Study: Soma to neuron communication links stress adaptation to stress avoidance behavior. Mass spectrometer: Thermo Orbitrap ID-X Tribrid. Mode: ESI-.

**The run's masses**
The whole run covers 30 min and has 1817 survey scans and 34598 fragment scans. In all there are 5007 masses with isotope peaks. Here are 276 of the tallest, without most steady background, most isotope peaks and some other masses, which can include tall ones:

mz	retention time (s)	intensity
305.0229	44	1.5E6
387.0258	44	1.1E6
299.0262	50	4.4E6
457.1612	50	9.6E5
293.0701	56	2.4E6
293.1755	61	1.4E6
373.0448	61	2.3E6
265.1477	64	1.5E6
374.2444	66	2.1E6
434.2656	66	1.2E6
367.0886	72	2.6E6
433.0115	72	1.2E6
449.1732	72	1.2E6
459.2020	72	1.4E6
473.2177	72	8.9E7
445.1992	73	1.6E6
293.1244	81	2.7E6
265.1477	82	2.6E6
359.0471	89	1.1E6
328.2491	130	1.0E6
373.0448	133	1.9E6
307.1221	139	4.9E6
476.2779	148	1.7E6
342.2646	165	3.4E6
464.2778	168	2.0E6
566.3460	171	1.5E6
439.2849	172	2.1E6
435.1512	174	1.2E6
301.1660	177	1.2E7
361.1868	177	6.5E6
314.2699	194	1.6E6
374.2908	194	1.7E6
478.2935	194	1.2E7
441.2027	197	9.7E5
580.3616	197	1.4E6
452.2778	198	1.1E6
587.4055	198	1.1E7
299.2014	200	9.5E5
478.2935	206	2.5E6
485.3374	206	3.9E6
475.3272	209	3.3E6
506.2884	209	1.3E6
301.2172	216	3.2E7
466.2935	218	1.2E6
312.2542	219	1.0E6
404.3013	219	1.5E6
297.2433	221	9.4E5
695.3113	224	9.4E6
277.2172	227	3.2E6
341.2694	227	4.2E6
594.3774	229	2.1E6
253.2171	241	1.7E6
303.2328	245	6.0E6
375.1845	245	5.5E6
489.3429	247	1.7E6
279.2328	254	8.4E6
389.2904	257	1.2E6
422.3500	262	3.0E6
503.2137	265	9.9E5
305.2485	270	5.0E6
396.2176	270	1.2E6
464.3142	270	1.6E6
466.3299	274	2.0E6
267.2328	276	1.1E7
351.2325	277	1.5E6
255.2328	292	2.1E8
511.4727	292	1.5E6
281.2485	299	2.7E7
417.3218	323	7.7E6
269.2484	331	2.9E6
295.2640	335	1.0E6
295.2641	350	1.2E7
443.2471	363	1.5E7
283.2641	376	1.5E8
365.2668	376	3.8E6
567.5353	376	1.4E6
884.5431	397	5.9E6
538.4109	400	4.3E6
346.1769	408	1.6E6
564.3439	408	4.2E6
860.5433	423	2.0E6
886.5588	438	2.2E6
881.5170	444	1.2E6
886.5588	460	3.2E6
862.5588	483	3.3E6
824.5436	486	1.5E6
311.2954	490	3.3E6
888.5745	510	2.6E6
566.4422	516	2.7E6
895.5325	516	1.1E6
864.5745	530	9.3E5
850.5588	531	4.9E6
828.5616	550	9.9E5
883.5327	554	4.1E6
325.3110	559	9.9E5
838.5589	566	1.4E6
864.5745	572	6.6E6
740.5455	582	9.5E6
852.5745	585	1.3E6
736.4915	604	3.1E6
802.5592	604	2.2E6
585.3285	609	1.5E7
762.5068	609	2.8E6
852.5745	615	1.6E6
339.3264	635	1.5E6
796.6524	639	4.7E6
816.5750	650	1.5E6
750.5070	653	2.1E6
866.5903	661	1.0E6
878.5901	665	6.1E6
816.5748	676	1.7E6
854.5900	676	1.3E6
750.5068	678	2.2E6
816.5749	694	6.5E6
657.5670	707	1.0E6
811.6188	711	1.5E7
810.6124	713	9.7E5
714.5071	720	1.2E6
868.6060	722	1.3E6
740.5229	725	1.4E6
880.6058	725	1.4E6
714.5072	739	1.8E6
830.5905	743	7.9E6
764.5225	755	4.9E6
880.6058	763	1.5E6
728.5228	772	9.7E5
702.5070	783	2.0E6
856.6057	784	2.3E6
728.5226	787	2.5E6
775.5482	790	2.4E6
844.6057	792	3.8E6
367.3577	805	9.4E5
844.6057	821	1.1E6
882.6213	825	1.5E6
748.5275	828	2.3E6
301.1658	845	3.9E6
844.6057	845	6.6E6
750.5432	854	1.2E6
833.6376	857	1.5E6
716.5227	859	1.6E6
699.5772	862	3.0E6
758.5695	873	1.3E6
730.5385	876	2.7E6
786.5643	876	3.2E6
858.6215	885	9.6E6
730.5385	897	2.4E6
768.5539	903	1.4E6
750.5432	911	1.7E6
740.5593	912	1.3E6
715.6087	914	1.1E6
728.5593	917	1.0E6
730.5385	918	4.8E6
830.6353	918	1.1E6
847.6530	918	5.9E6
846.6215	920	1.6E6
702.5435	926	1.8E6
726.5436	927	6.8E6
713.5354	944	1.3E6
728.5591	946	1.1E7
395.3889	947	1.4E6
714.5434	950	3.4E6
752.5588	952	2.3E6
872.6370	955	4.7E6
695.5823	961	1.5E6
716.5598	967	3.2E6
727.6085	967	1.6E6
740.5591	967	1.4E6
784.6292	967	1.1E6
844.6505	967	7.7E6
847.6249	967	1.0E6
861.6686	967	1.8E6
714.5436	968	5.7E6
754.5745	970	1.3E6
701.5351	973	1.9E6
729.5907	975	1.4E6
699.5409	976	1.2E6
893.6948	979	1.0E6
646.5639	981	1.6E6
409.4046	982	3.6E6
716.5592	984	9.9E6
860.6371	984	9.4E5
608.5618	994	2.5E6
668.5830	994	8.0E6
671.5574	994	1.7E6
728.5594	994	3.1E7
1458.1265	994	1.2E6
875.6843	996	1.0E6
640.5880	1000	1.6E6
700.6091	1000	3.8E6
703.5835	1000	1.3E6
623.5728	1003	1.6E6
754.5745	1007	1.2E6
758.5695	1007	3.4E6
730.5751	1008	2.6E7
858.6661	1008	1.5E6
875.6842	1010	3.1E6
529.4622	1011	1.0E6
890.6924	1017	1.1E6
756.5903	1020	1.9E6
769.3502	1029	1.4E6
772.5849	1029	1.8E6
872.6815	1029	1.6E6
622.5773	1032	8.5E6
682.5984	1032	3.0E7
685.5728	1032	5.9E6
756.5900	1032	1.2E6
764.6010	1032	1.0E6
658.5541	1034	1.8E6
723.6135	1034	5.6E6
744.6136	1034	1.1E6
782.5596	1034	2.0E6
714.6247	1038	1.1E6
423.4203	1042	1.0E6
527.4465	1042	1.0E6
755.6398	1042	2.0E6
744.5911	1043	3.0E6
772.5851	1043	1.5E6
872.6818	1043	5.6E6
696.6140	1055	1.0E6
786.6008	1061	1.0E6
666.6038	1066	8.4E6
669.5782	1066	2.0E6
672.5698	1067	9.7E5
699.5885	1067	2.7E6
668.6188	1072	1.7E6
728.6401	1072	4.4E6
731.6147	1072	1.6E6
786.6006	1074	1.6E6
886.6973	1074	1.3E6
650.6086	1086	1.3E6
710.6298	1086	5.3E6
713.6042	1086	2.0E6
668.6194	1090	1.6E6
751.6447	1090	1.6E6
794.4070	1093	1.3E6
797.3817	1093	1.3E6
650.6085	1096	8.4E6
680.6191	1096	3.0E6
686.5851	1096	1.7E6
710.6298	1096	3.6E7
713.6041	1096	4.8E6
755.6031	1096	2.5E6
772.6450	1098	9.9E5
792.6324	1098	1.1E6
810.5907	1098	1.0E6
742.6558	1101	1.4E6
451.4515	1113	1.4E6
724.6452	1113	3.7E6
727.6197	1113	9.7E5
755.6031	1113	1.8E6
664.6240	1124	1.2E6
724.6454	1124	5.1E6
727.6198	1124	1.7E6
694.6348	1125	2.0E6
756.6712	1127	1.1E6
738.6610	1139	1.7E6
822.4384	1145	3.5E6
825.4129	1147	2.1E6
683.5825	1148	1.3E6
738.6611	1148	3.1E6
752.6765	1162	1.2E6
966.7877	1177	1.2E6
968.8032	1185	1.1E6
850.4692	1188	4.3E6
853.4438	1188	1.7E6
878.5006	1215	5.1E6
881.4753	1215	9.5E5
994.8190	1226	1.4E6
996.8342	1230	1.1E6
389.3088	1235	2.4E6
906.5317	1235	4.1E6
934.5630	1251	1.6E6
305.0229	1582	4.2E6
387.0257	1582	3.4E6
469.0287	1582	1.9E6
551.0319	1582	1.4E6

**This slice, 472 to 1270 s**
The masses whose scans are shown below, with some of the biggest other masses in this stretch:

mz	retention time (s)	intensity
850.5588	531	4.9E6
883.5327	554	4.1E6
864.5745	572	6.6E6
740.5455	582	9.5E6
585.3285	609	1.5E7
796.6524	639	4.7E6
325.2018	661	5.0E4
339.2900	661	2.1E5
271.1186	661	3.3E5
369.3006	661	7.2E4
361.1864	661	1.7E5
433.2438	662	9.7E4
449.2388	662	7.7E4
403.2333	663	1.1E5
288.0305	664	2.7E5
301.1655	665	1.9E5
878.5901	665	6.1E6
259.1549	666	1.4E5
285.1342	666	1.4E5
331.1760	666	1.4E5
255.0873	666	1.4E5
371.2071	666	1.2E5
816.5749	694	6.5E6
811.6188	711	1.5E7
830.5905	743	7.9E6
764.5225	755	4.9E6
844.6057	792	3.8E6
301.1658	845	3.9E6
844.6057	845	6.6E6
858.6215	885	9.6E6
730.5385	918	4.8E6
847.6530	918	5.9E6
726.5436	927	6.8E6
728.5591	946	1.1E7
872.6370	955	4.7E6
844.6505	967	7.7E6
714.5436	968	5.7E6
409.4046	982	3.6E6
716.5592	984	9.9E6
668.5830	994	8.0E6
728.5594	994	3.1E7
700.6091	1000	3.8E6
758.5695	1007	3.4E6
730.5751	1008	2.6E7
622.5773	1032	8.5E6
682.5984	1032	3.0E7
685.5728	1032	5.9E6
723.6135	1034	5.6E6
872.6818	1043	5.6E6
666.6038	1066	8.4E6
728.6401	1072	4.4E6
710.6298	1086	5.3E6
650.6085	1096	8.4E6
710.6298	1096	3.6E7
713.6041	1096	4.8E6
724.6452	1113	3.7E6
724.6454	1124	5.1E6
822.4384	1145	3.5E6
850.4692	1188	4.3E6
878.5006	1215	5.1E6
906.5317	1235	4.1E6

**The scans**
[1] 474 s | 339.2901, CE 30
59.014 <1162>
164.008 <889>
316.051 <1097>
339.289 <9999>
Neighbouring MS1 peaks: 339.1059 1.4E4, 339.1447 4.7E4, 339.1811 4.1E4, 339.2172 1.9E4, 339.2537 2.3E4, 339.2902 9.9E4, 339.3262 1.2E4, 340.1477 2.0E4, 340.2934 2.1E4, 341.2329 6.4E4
Best ion formula, uncertain: C21H39O3-. The spectrum may be mixed.

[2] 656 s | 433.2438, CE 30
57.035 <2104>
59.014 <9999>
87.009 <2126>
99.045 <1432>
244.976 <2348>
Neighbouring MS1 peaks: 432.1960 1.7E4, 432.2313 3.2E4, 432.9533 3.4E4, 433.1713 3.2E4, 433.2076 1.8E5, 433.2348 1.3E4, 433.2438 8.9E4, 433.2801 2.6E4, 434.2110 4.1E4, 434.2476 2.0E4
Best ion formula, uncertain: C21H37O9-. (p = 0.62) The spectrum may be mixed.
Peak formulas, by exact mass: 57.035 = C3H5O-; 59.014 = C2H3O2-; 87.009 = C3H3O3-; 99.045 = C5H7O2-

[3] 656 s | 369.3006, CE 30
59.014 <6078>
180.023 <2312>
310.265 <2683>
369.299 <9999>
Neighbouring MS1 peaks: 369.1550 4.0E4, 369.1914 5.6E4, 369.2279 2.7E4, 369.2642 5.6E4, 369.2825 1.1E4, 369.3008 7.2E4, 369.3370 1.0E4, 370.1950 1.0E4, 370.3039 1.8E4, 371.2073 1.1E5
C22H41O4-; most likely C22H42O4 as [M-H]-. No structure assigned. (p = 0.79) The spectrum may be mixed.
Peak formulas, by exact mass: 59.014 = C2H3O2-; 369.299 = precursor

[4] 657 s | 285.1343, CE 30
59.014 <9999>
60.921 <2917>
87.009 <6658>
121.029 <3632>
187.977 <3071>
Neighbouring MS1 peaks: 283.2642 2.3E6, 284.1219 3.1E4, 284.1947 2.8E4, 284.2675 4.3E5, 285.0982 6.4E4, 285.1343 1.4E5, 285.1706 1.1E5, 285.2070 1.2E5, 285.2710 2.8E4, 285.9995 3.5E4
Best ion formula, uncertain: C14H21O6-. (p = 0.77) The spectrum may be mixed.
Peak formulas, by exact mass: 59.014 = C2H3O2-; 87.009 = C3H3O3-; 121.029 = C7H5O2-

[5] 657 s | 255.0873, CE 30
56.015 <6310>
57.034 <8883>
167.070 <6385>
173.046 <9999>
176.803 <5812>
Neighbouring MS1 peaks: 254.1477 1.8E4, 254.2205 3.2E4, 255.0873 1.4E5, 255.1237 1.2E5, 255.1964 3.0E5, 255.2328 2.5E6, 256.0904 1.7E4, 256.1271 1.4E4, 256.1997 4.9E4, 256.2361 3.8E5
Best ion formula, uncertain: C12H15O6-. This scan alone may not settle the call. (p = 0.90) The spectrum may be mixed.
Possible structures for C12H16O6 [M-H]- (probability): 2-benzylperoxy-3,4,5-trihydroxypentanal, O=CC(OOCc1ccccc1)C(O)C(O)CO 0.07; benzyl (2R,3R,4R)-2,3,4,5-tetrahydroxypentanoate, O=C(OCc1ccccc1)C(O)C(O)C(O)CO 0.04; other 0.89
Peak formulas, by exact mass: 57.034 = C3H5O-; 173.046 = C7H9O5- (C5H6O lost)

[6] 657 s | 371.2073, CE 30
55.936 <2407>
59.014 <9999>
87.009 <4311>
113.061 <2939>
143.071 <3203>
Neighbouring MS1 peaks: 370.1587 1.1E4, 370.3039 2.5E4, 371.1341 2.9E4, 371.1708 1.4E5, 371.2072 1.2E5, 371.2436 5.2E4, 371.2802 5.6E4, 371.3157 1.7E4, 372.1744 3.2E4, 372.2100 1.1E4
Best ion formula, uncertain: C19H31O7-. (p = 0.64) The spectrum may be mixed.
Peak formulas, by exact mass: 59.014 = C2H3O2-; 87.009 = C3H3O3-; 113.061 = C6H9O2-; 143.071 = C7H11O3-

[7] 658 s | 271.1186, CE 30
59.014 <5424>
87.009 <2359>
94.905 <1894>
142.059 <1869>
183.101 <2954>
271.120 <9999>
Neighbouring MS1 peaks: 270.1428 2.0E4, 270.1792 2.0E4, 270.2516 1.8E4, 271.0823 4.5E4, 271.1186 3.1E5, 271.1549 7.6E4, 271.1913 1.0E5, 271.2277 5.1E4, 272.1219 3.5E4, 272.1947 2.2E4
Best ion formula, uncertain: C13H19O6-. This scan alone may not settle the call. (p = 0.84).
Peak formulas, by exact mass: 59.014 = C2H3O2-; 87.009 = C3H3O3-; 271.120 = precursor

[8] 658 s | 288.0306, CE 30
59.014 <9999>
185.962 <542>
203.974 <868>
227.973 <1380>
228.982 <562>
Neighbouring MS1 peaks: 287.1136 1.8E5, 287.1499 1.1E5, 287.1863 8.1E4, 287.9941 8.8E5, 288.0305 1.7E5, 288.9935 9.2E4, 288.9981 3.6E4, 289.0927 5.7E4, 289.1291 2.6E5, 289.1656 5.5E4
Candidate ion formulas, none certain: C11H12Cl2N3O2- 0.19. The spectrum may be mixed.

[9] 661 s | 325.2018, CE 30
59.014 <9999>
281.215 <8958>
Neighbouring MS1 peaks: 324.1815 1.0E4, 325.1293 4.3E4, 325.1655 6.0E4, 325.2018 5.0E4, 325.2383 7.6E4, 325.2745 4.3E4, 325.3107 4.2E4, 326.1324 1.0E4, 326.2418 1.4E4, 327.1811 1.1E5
Best ion formula, uncertain: C18H29O5-. Another ion of the same compound would help confirm this. (p = 0.87) The spectrum may be mixed.
Peak formulas, by exact mass: 59.014 = C2H3O2-

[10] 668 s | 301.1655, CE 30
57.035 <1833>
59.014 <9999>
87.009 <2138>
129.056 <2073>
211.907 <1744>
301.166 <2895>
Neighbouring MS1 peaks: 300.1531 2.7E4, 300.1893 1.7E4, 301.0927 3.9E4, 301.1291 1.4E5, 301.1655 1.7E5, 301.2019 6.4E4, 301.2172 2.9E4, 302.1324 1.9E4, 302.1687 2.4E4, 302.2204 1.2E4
Ion formula C15H25O6-; adduct and structure open. (p = 0.97).
Peak formulas, by exact mass: 57.035 = C3H5O-; 59.014 = C2H3O2-; 87.009 = C3H3O3-; 129.056 = C6H9O3-; 301.166 = precursor

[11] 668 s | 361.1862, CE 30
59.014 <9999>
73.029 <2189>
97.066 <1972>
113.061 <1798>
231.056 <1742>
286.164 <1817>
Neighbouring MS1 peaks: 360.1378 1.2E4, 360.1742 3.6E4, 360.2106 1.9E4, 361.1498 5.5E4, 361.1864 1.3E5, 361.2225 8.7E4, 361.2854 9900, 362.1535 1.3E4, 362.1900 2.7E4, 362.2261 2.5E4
Ion formula C17H29O8-; adduct and structure open. (p = 1.00).
Peak formulas, by exact mass: 59.014 = C2H3O2-; 73.029 = C3H5O2-; 97.066 = C6H9O-; 113.061 = C6H9O2-

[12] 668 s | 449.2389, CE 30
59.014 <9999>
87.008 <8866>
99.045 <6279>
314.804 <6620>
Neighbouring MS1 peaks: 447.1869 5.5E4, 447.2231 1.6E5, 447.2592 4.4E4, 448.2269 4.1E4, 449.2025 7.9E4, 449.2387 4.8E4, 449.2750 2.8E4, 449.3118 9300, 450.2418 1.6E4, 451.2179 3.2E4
Ion formula C21H37O10-; adduct and structure open. Another ion of the same compound would help confirm this. (p = 0.90).
Peak formulas, by exact mass: 59.014 = C2H3O2-; 87.008 = C3H3O3-; 99.045 = C5H7O2-

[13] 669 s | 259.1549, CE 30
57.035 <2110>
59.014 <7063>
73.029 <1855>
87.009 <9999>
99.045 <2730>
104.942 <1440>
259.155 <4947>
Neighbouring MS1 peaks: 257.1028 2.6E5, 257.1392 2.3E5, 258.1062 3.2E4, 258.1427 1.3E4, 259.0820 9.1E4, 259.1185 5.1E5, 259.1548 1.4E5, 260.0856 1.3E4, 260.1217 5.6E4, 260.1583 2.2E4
Ion formula C13H23O5-; adduct and structure open. (p = 1.00).
Peak formulas, by exact mass: 57.035 = C3H5O-; 59.014 = C2H3O2-; 73.029 = C3H5O2-; 87.009 = C3H3O3-; 99.045 = C5H7O2-; 259.155 = precursor

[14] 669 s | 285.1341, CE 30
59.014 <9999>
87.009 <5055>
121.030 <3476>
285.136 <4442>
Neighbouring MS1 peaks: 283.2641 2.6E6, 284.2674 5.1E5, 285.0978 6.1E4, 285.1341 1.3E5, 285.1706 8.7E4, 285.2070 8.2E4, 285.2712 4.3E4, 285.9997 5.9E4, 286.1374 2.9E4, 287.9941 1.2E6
Ion formula C14H21O6-; adduct and structure open. (p = 0.99).
Peak formulas, by exact mass: 59.014 = C2H3O2-; 87.009 = C3H3O3-; 121.030 = C7H5O2-; 285.136 = precursor

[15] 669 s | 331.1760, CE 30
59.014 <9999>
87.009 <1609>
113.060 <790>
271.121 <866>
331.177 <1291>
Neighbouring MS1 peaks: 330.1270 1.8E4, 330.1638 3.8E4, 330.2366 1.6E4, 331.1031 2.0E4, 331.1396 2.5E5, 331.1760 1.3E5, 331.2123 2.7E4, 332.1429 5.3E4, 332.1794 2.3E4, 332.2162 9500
Ion formula C16H27O7-; adduct and structure open. (p = 0.98).
Peak formulas, by exact mass: 59.014 = C2H3O2-; 87.009 = C3H3O3-; 113.060 = C6H9O2-; 331.177 = precursor

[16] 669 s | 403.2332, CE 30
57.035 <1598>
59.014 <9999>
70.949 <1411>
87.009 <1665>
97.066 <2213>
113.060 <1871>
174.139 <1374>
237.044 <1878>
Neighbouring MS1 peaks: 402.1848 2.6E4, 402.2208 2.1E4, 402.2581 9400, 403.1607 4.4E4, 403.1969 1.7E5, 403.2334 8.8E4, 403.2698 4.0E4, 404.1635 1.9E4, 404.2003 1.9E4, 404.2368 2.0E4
Ion formula C20H35O8-; adduct and structure open. (p = 0.98).
Peak formulas, by exact mass: 57.035 = C3H5O-; 59.014 = C2H3O2-; 87.009 = C3H3O3-; 97.066 = C6H9O-; 113.060 = C6H9O2-

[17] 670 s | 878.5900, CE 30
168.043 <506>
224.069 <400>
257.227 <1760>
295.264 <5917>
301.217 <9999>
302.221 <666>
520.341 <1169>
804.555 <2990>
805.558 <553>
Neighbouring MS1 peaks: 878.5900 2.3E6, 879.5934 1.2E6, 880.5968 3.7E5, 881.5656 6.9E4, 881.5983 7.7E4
Lipid: PC 19:1_20:5 (C47H82NO8P, [M+CH3COO]-).
Peak formulas, by exact mass: 168.043 = C4H11NO4P-; 224.069 = C7H15NO5P-; 257.227 = C19H29-; 295.264 = C19H35O2-; 301.217 = C20H29O2-; 520.341 = C26H51NO7P-; 804.555 = C46H79NO8P- (C3H6O2 lost)

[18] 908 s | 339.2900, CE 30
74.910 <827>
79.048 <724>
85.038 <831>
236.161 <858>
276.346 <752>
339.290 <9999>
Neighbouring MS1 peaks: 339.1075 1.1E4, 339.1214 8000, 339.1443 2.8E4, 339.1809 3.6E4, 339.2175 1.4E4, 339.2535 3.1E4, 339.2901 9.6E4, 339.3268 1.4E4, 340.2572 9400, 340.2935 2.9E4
Best ion formula, uncertain: C21H39O3-. This scan alone may not settle the call. The spectrum may be mixed.

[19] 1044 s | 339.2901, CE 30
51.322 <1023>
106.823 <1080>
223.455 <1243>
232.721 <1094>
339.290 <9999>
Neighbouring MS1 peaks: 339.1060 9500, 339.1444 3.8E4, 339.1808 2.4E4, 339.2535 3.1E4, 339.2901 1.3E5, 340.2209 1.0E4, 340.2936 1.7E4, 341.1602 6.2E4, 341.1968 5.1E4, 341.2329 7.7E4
Best ion formula, uncertain: C21H39O3-. This scan alone may not settle the call.

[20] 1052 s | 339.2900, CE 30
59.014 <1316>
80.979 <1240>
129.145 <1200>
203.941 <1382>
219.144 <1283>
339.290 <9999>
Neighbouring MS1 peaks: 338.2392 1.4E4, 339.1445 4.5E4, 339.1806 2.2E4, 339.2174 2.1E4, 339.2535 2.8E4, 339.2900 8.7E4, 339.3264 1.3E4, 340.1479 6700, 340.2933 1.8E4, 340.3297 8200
Ion formula C21H39O3-; adduct and structure open. This scan alone may not settle the call. The spectrum may be mixed.

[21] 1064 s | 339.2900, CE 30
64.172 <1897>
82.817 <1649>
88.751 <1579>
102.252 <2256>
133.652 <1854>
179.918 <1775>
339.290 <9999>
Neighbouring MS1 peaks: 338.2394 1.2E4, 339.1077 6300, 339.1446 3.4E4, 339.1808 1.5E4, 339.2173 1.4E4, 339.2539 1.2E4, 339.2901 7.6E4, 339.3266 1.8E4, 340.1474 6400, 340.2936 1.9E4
Best ion formula, uncertain: C21H39O3-. This scan alone may not settle the call. Much of the strong signal is not assigned to this ion. The spectrum may be mixed.

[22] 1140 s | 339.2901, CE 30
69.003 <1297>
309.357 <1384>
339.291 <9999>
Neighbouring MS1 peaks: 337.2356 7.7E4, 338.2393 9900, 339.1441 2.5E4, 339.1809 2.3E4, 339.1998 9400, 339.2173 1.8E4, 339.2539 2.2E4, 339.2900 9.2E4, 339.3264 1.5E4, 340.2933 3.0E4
Best ion formula, uncertain: C21H39O3-. This scan alone may not settle the call. The spectrum may be mixed.

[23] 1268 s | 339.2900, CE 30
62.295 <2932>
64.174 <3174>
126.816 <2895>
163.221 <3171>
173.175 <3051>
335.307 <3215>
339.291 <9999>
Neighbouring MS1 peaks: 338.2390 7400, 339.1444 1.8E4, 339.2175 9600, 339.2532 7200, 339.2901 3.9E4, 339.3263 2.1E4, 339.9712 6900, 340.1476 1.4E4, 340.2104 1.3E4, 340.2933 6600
Best ion formula, uncertain: C21H39O3-. This scan alone may not settle the call. Much of the strong signal is not assigned to this ion. The spectrum may be mixed.

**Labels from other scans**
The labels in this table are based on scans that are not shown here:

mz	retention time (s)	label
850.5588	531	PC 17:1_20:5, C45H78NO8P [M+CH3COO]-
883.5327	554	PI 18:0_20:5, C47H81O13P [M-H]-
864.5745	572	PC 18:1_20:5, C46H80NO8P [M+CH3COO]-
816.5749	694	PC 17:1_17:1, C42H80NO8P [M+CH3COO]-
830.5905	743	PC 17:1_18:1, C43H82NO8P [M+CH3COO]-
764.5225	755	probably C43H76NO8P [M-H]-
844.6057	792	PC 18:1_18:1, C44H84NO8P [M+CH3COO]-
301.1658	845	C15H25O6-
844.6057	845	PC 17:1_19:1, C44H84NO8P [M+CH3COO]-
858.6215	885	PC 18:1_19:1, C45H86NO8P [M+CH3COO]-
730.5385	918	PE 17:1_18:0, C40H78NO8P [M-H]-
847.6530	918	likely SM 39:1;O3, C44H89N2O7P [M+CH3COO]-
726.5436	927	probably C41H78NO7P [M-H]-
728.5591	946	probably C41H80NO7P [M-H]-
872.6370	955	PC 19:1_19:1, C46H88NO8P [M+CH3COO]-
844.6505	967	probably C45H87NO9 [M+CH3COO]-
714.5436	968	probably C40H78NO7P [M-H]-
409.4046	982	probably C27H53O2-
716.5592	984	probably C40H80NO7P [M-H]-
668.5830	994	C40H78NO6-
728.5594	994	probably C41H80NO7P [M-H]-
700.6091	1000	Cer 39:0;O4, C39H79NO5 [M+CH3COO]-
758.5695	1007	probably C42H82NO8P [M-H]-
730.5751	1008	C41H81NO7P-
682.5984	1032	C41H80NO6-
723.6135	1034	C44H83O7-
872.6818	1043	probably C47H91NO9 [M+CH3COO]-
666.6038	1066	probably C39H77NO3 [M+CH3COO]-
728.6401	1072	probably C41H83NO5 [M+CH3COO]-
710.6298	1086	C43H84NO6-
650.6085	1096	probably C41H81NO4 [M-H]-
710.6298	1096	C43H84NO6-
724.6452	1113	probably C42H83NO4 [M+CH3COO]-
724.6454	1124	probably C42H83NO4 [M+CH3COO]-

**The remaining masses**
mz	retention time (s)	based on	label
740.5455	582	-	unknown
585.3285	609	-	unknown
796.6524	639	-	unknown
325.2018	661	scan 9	tentatively C18H29O5- (the spectrum may be mixed)
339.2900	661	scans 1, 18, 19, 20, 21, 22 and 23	tentatively C21H39O3- (the spectrum may be mixed)
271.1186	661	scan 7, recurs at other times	tentatively C13H19O6- (perhaps background, or a peak's tail)
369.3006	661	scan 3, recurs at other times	probably C22H42O4 [M-H]- (the spectrum may be mixed) (perhaps background, or a peak's tail)
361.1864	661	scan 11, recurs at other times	C17H29O8- (perhaps background, or a peak's tail)
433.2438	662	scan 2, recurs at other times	tentatively C21H37O9- (the spectrum may be mixed) (perhaps background, or a peak's tail)
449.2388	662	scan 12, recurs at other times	probably C21H37O10- (perhaps background, or a peak's tail)
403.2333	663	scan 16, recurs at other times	C20H35O8- (perhaps background, or a peak's tail)
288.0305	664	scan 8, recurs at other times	unknown (perhaps background, or a peak's tail)
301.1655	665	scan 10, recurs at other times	C15H25O6- (perhaps background, or a peak's tail)
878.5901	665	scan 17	PC 19:1_20:5, C47H82NO8P [M+CH3COO]-
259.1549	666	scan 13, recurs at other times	C13H23O5- (perhaps background, or a peak's tail)
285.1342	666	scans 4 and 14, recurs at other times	tentatively C14H21O6- (the spectrum may be mixed) (perhaps background, or a peak's tail)
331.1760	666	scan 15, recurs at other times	C16H27O7- (perhaps background, or a peak's tail)
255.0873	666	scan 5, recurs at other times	tentatively C12H15O6- (the spectrum may be mixed) (perhaps background, or a peak's tail)
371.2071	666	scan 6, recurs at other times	tentatively C19H31O7- (the spectrum may be mixed) (perhaps background, or a peak's tail)
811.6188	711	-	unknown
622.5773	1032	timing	probably [M-H]- of the molecule that gives 682.5984 (C39H77NO4)
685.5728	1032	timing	probably [M+NO3]- of the molecule that gives 682.5984 (C39H77NO4)
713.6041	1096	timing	probably [M+NO3]- of the molecule that gives 650.6085 (C41H81NO4)
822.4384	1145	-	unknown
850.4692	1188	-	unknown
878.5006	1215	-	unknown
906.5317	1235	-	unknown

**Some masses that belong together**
- At 1032 s, 3 masses probably come from one molecule, C39H77NO4: 682.5984 [M+CH3COO]-, 622.5773 [M-H]- and 685.5728 [M+NO3]-.
- At 1096 s, 2 masses probably come from one molecule, C41H81NO4: 650.6085 [M-H]- and 713.6041 [M+NO3]-.